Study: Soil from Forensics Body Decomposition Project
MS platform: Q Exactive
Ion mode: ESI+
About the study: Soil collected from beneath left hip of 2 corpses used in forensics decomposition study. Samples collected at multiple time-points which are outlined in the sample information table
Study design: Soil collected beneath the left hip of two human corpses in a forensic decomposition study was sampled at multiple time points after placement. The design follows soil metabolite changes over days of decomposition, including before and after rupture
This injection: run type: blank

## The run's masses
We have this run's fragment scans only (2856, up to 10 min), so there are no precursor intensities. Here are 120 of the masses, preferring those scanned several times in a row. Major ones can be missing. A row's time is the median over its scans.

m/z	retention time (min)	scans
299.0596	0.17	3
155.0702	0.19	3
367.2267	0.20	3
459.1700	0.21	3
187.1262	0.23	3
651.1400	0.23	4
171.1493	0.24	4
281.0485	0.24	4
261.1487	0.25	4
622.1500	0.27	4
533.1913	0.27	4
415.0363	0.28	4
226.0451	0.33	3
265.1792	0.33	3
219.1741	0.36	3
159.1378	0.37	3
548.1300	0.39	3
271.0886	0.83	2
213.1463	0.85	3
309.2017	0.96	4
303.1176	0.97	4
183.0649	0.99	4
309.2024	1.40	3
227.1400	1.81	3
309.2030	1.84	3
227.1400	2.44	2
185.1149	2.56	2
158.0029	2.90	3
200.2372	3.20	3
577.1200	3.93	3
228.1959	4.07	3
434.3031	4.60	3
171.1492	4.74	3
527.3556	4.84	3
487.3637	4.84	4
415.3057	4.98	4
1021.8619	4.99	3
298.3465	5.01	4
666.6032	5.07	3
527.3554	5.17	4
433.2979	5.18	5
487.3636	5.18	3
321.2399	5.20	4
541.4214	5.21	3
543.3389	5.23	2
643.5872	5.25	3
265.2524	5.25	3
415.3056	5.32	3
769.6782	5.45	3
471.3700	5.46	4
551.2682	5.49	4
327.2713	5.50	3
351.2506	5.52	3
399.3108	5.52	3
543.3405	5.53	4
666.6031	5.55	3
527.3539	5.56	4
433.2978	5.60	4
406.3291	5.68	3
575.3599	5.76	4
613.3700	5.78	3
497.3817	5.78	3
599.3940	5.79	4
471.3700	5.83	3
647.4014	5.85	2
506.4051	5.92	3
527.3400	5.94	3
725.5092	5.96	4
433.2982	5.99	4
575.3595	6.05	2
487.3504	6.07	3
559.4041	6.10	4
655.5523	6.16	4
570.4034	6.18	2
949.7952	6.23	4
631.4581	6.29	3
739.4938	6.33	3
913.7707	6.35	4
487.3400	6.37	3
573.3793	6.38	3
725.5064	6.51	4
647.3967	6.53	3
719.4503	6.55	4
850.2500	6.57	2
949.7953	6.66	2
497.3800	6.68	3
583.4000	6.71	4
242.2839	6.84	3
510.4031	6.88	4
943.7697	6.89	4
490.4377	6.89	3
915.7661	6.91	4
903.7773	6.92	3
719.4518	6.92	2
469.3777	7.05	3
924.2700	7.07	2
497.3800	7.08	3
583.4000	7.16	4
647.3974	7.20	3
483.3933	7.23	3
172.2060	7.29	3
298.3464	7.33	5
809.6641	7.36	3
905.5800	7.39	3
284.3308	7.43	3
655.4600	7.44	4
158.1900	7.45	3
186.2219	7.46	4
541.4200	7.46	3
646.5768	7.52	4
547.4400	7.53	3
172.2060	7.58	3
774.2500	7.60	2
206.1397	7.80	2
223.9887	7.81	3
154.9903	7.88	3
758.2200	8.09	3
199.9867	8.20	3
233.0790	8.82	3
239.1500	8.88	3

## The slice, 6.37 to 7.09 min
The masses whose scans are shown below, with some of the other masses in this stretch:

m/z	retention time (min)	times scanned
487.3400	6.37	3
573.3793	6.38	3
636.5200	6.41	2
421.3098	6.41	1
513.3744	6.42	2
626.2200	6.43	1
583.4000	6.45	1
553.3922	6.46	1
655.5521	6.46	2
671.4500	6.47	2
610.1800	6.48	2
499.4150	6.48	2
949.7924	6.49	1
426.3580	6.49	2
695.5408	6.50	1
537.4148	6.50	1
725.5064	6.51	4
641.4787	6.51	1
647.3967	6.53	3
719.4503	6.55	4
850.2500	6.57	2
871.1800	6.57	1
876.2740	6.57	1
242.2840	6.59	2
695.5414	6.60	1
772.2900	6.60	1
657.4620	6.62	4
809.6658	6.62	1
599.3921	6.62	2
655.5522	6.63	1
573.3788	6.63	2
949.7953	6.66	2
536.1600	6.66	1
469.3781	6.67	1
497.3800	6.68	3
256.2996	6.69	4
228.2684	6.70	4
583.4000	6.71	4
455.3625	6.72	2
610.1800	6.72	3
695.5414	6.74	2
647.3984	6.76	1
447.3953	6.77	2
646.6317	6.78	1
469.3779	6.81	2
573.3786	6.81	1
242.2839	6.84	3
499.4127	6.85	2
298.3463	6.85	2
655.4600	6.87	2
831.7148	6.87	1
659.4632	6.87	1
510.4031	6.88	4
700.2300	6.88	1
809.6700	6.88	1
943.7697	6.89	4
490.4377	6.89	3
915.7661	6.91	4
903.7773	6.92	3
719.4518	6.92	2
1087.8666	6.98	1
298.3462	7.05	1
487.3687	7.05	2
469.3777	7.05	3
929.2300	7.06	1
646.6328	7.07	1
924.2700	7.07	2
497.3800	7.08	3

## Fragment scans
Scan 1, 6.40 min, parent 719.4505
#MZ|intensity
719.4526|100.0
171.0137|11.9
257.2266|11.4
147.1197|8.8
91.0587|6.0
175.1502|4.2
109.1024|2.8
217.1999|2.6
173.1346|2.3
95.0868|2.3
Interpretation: No confident match or formula.

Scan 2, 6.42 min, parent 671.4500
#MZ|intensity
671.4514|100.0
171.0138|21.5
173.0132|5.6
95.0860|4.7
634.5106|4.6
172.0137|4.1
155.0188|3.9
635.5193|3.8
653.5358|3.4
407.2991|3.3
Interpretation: Fragments with one fitting formula: 95.0860 C7H11+.

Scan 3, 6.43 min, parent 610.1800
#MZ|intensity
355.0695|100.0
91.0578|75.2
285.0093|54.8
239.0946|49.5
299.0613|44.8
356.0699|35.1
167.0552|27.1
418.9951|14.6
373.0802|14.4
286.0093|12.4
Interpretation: Likely siloxane background ion. Estimated probability 0.95.

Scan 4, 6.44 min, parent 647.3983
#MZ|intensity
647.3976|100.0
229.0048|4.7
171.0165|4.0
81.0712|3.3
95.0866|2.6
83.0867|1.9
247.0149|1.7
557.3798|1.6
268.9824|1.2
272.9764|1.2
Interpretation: Fragments with one fitting formula: 95.0866 C7H11+.

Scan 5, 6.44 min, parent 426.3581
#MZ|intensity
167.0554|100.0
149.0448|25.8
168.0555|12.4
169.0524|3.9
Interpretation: Likely siloxane background ion. Estimated probability 0.95.

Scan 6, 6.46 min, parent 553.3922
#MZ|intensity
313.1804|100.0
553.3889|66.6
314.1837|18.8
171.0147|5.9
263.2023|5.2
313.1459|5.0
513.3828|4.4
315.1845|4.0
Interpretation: C30H58NaO5S+; most likely C30H58O5S as [M+Na]+. No structure assigned. Estimated probability 0.70.
Structure candidates for C30H58O5S [M+Na]+, most likely first:
  Didodecyl 3,3'-sulphinylbispropionate, CCCCCCCCCCCCOC(=O)CC[S+]([O-])CCC(=O)OCCCCCCCCCCCC (0.37)
  not listed (0.63)
Peak formulas, by exact mass:
  m/z 263.2023 C17H27O2+
  m/z 313.1459 C14H26NaO4S+
  m/z 313.1804 C15H30NaO3S+
  m/z 553.3889 C30H58NaO5S+ precursor

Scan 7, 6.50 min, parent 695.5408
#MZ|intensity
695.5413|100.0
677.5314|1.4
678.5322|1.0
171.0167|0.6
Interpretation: Likely inorganic or metal-containing ion. Estimated probability 0.80.

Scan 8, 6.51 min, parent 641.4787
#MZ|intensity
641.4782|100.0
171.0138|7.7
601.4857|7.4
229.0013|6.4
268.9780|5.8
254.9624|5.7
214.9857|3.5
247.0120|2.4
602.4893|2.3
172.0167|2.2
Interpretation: Best ion formula, uncertain: C38H66NaO6+. This ion alone may not settle the call.

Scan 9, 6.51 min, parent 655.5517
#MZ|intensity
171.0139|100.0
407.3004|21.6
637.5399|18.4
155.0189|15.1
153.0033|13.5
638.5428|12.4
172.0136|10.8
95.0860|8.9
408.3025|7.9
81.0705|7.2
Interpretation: Fragments with one fitting formula: 95.0860 C7H11+, 81.0705 C6H9+.

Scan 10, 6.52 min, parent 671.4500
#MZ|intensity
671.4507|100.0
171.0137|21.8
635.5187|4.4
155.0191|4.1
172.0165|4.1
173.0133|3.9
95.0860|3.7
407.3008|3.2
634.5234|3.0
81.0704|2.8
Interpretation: Fragments with one fitting formula: 95.0860 C7H11+, 81.0704 C6H9+.

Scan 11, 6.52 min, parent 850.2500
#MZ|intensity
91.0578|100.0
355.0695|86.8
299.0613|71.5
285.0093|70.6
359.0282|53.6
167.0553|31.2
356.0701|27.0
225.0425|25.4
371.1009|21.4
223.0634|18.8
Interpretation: Likely siloxane background ion. Estimated probability 0.95.

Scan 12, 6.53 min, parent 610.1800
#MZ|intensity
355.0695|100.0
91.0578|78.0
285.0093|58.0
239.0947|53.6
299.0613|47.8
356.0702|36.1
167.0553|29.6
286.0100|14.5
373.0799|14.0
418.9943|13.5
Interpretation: Likely siloxane background ion. Estimated probability 0.95.

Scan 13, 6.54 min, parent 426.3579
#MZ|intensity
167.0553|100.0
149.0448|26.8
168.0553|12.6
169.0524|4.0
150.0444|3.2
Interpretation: Likely siloxane background ion. Estimated probability 0.95.

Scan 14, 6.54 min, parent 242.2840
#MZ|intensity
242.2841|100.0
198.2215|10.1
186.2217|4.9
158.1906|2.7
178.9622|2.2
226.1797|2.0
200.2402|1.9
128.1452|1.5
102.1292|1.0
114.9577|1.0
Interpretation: Ion formula C16H36N+; adduct and structure open. Estimated probability 1.00.
Peak formulas, by exact mass:
  m/z 158.1906 C10H24N+ loss of C6H12
  m/z 186.2217 C12H28N+ loss of C4H8
  m/z 198.2215 C13H28N+ loss of C3H8
  m/z 242.2841 C16H36N+ precursor

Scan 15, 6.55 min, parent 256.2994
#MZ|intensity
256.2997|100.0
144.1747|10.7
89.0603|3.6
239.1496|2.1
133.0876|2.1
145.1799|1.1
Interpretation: Ion formula C17H38N+; adduct and structure open. Estimated probability 0.98.
Peak formulas, by exact mass:
  m/z 144.1747 C9H22N+
  m/z 256.2997 C17H38N+ precursor

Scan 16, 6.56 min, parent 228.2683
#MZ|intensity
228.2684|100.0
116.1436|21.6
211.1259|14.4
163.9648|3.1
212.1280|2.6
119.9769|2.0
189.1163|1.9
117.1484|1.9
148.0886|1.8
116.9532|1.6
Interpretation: Best ion formula, uncertain: C15H34N+. This scan alone may not settle the call. Estimated probability 0.79.
Peak formulas, by exact mass:
  m/z 116.1436 C7H18N+
  m/z 228.2684 C15H34N+ precursor

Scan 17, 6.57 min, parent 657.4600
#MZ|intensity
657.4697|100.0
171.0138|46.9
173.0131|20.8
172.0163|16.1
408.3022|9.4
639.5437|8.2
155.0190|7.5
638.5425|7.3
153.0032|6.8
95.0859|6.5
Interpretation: Fragments with one fitting formula: 95.0859 C7H11+.

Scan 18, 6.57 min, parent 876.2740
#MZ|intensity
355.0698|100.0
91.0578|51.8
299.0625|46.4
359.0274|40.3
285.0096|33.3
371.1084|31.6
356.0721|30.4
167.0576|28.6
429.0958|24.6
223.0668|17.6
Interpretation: Likely siloxane background ion. Estimated probability 0.95.

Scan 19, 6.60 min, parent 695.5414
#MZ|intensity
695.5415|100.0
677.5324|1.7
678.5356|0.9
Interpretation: Likely inorganic or metal-containing ion. This scan alone may not settle the call. Estimated probability 0.78.

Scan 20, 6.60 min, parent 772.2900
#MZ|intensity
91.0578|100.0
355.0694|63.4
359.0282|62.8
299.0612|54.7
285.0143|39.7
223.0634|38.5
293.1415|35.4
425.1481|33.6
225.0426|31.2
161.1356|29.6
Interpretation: Likely siloxane background ion. Estimated probability 0.95.

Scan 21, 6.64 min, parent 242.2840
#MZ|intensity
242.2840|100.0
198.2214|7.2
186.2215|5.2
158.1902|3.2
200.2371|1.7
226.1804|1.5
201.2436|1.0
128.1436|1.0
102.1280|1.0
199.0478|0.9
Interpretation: Ion formula C16H36N+; adduct and structure open. Estimated probability 0.99.
Peak formulas, by exact mass:
  m/z 102.1280 C6H16N+
  m/z 128.1436 C8H18N+
  m/z 158.1902 C10H24N+ loss of C6H12
  m/z 186.2215 C12H28N+ loss of C4H8
  m/z 198.2214 C13H28N+ loss of C3H8
  m/z 200.2371 C13H30N+ loss of C3H6
  m/z 242.2840 C16H36N+ precursor

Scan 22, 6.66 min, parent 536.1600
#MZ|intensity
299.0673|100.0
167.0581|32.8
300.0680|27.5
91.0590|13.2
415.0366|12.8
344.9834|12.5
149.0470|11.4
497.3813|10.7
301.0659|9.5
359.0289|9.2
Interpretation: Likely siloxane background ion. Estimated probability 0.95.

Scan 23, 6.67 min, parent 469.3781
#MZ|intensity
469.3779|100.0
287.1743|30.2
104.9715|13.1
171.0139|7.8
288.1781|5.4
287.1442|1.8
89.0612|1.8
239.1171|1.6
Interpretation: C26H55NaO3P+; most likely C26H55O3P as [M+Na]+. No structure assigned. Estimated probability 0.82.
Structure candidates for C26H55O3P [M+Na]+, most likely first:
  ditridecyl hydrogen phosphite, CCCCCCCCCCCCCOP(O)OCCCCCCCCCCCCC (0.33)
  bis(11-methyldodecyl) hydrogen phosphite, CC(C)CCCCCCCCCCOP(O)OCCCCCCCCCCC(C)C (0.11)
  not listed (0.56)
Peak formulas, by exact mass:
  m/z 104.9715 H3NaO3P+
  m/z 287.1743 C13H29NaO3P+
  m/z 469.3779 C26H55NaO3P+ precursor

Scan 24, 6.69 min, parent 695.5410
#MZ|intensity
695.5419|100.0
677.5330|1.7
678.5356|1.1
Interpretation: Likely inorganic or metal-containing ion. This scan alone may not settle the call. Estimated probability 0.78.

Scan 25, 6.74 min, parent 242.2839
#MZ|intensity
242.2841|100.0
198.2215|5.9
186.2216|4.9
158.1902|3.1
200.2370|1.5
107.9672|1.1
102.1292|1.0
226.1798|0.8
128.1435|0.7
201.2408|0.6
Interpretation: Ion formula C16H36N+; adduct and structure open. Estimated probability 0.99.
Peak formulas, by exact mass:
  m/z 128.1435 C8H18N+
  m/z 158.1902 C10H24N+ loss of C6H12
  m/z 186.2216 C12H28N+ loss of C4H8
  m/z 198.2215 C13H28N+ loss of C3H8
  m/z 200.2370 C13H30N+ loss of C3H6
  m/z 242.2841 C16H36N+ precursor

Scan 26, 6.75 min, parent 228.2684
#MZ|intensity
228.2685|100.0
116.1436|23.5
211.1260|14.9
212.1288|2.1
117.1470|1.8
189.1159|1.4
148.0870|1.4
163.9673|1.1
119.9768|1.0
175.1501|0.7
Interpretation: Ion formula C15H34N+; adduct and structure open. Estimated probability 1.00.
Peak formulas, by exact mass:
  m/z 116.1436 C7H18N+
  m/z 228.2685 C15H34N+ precursor

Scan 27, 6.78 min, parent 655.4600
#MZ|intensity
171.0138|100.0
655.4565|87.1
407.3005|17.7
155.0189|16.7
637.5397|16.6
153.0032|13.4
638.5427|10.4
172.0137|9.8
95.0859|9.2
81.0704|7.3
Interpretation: Fragments with one fitting formula: 95.0859 C7H11+, 81.0704 C6H9+.

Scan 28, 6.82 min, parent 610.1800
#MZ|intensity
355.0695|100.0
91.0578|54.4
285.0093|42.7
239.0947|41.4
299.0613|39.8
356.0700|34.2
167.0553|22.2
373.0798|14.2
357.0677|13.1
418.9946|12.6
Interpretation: Likely siloxane background ion. Estimated probability 0.95.

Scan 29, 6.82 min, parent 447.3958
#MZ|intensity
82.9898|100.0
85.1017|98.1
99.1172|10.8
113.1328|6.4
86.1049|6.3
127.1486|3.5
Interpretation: Best ion formula, uncertain: C26H56O3P+. Estimated probability 0.56.
Structure candidates for C26H55O3P [M+H]+, most likely first:
  ditridecyl hydrogen phosphite, CCCCCCCCCCCCCOP(O)OCCCCCCCCCCCCC (0.21)
  didodecyl ethyl phosphite, CCCCCCCCCCCCOP(OCC)OCCCCCCCCCCCC (0.07)
  not listed (0.72)
Peak formulas, by exact mass:
  m/z 82.9898 H4O3P+
  m/z 85.1017 C6H13+
  m/z 99.1172 C7H15+
  m/z 113.1328 C8H17+

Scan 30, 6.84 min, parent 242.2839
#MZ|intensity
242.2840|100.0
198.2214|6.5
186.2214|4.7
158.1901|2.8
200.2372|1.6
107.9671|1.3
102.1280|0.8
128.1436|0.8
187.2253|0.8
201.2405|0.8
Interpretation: Ion formula C16H36N+; adduct and structure open. Estimated probability 0.99.
Peak formulas, by exact mass:
  m/z 102.1280 C6H16N+
  m/z 128.1436 C8H18N+
  m/z 158.1901 C10H24N+ loss of C6H12
  m/z 186.2214 C12H28N+ loss of C4H8
  m/z 198.2214 C13H28N+ loss of C3H8
  m/z 200.2372 C13H30N+ loss of C3H6
  m/z 242.2840 C16H36N+ precursor

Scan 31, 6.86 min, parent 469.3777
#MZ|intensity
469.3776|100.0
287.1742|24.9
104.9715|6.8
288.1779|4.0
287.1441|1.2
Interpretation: [M+Na]+ of C26H55O3P; a weak lead is ditridecyl hydrogen phosphite, CCCCCCCCCCCCCOP(O)OCCCCCCCCCCCCC or something close to it. Estimated probability 0.56.
Peak formulas, by exact mass:
  m/z 104.9715 H3NaO3P+
  m/z 287.1742 C13H29NaO3P+
  m/z 469.3776 C26H55NaO3P+ precursor

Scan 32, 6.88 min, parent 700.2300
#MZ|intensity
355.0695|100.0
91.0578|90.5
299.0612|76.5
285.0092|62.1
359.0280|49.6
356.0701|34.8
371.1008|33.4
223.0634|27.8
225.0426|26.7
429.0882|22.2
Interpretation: Likely siloxane background ion. Estimated probability 0.95.

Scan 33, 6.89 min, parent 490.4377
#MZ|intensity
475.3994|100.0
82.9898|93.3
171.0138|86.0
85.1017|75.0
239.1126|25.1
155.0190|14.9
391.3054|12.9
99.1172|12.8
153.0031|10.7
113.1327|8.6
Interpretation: Fragments with one fitting formula: 113.1327 C8H17+, 99.1172 C7H15+, 85.1017 C6H13+.

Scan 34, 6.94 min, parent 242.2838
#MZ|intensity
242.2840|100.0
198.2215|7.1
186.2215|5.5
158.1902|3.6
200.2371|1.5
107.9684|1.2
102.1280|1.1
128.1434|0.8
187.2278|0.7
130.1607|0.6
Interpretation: Ion formula C16H36N+; adduct and structure open. Estimated probability 0.99. Likely class: Organonitrogen compounds.
Peak formulas, by exact mass:
  m/z 102.1280 C6H16N+
  m/z 128.1434 C8H18N+
  m/z 158.1902 C10H24N+ loss of C6H12
  m/z 186.2215 C12H28N+ loss of C4H8
  m/z 198.2215 C13H28N+ loss of C3H8
  m/z 200.2371 C13H30N+ loss of C3H6
  m/z 242.2840 C16H36N+ precursor

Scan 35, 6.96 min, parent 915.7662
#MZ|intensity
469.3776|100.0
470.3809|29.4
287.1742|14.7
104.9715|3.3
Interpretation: Best ion formula, uncertain: C52H110NaO6P2+. Estimated probability 0.68.
Peak formulas, by exact mass:
  m/z 287.1742 C13H29NaO3P+
  m/z 469.3776 C26H55NaO3P+

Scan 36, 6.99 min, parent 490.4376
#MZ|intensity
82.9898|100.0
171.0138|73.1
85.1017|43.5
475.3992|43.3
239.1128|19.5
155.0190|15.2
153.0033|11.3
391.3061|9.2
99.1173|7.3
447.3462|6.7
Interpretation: Fragments with one fitting formula: 99.1173 C7H15+, 85.1017 C6H13+.

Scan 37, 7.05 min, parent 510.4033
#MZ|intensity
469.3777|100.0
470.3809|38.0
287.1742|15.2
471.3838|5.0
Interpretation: Best ion formula, uncertain: C28H58NNaO3P+. This ion alone may not settle the call. Estimated probability 0.65.
Peak formulas, by exact mass:
  m/z 287.1742 C13H29NaO3P+
  m/z 469.3777 C26H55NaO3P+ loss of C2H3N

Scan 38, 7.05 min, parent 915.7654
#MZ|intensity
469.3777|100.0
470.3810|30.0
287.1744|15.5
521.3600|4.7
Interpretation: Best ion formula, uncertain: C52H110NaO6P2+. Estimated probability 0.68.
Peak formulas, by exact mass:
  m/z 287.1744 C13H29NaO3P+
  m/z 469.3777 C26H55NaO3P+

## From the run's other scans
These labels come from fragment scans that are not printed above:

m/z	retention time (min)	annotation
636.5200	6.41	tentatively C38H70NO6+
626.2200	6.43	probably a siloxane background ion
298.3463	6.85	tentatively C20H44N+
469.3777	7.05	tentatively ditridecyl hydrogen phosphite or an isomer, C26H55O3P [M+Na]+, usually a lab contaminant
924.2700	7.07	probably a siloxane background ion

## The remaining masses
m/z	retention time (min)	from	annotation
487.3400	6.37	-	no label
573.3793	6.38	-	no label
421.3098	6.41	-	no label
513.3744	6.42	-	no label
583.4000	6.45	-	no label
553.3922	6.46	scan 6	probably C30H58O5S [M+Na]+
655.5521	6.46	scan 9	no label
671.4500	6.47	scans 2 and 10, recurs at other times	no label (perhaps background, or a peak's tail)
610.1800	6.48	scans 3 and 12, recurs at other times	probably a siloxane background ion (perhaps background, or a peak's tail)
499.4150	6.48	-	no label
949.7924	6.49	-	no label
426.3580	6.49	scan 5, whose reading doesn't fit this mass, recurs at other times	no label (perhaps background, or a peak's tail)
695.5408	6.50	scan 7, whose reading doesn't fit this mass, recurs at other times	no label (perhaps background, or a peak's tail)
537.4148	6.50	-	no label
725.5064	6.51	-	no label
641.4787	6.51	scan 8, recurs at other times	tentatively C38H66NaO6+ (perhaps background, or a peak's tail)
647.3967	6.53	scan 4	no label
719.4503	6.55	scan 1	no label
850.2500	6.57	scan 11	probably a siloxane background ion
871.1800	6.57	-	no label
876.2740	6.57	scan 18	probably a siloxane background ion
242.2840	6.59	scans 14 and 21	C16H36N+
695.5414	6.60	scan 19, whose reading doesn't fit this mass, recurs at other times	no label (perhaps background, or a peak's tail)
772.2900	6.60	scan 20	probably a siloxane background ion
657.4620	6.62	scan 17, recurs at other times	no label (perhaps background, or a peak's tail)
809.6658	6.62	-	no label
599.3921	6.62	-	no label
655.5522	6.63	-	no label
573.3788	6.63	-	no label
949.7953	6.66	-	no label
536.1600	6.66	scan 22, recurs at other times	probably a siloxane background ion (perhaps background, or a peak's tail)
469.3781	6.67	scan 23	probably C26H55O3P [M+Na]+
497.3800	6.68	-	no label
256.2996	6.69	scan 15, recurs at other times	C17H38N+ (perhaps background, or a peak's tail)
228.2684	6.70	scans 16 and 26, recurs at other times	tentatively C15H34N+ (perhaps background, or a peak's tail)
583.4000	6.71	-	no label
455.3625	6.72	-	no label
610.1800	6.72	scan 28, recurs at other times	probably a siloxane background ion (perhaps background, or a peak's tail)
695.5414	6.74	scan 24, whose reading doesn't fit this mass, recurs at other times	no label (perhaps background, or a peak's tail)
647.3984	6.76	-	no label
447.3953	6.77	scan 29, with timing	probably [M+H]+ of the molecule that gives 469.3779 (tentatively ditridecyl hydrogen phosphite or an isomer), usually a lab contaminant
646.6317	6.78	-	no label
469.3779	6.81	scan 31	tentatively ditridecyl hydrogen phosphite or an isomer, C26H55O3P [M+Na]+, usually a lab contaminant
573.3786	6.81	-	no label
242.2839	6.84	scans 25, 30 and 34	C16H36N+
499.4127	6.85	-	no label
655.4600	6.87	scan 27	no label
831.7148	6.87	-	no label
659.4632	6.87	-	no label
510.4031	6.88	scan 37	tentatively C28H58NNaO3P+
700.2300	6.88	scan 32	probably a siloxane background ion
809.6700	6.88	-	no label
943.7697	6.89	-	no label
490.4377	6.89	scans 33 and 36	no label
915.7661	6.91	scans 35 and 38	tentatively C52H110NaO6P2+
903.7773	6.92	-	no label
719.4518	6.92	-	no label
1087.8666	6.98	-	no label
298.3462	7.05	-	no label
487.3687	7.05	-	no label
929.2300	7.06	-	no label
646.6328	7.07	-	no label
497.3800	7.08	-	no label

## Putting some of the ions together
- At 6.81 min, 2 masses probably come from one molecule, tentatively ditridecyl hydrogen phosphite or an isomer (C26H55O3P), usually a lab contaminant: 469.3779 [M+Na]+ and 447.3953 [M+H]+.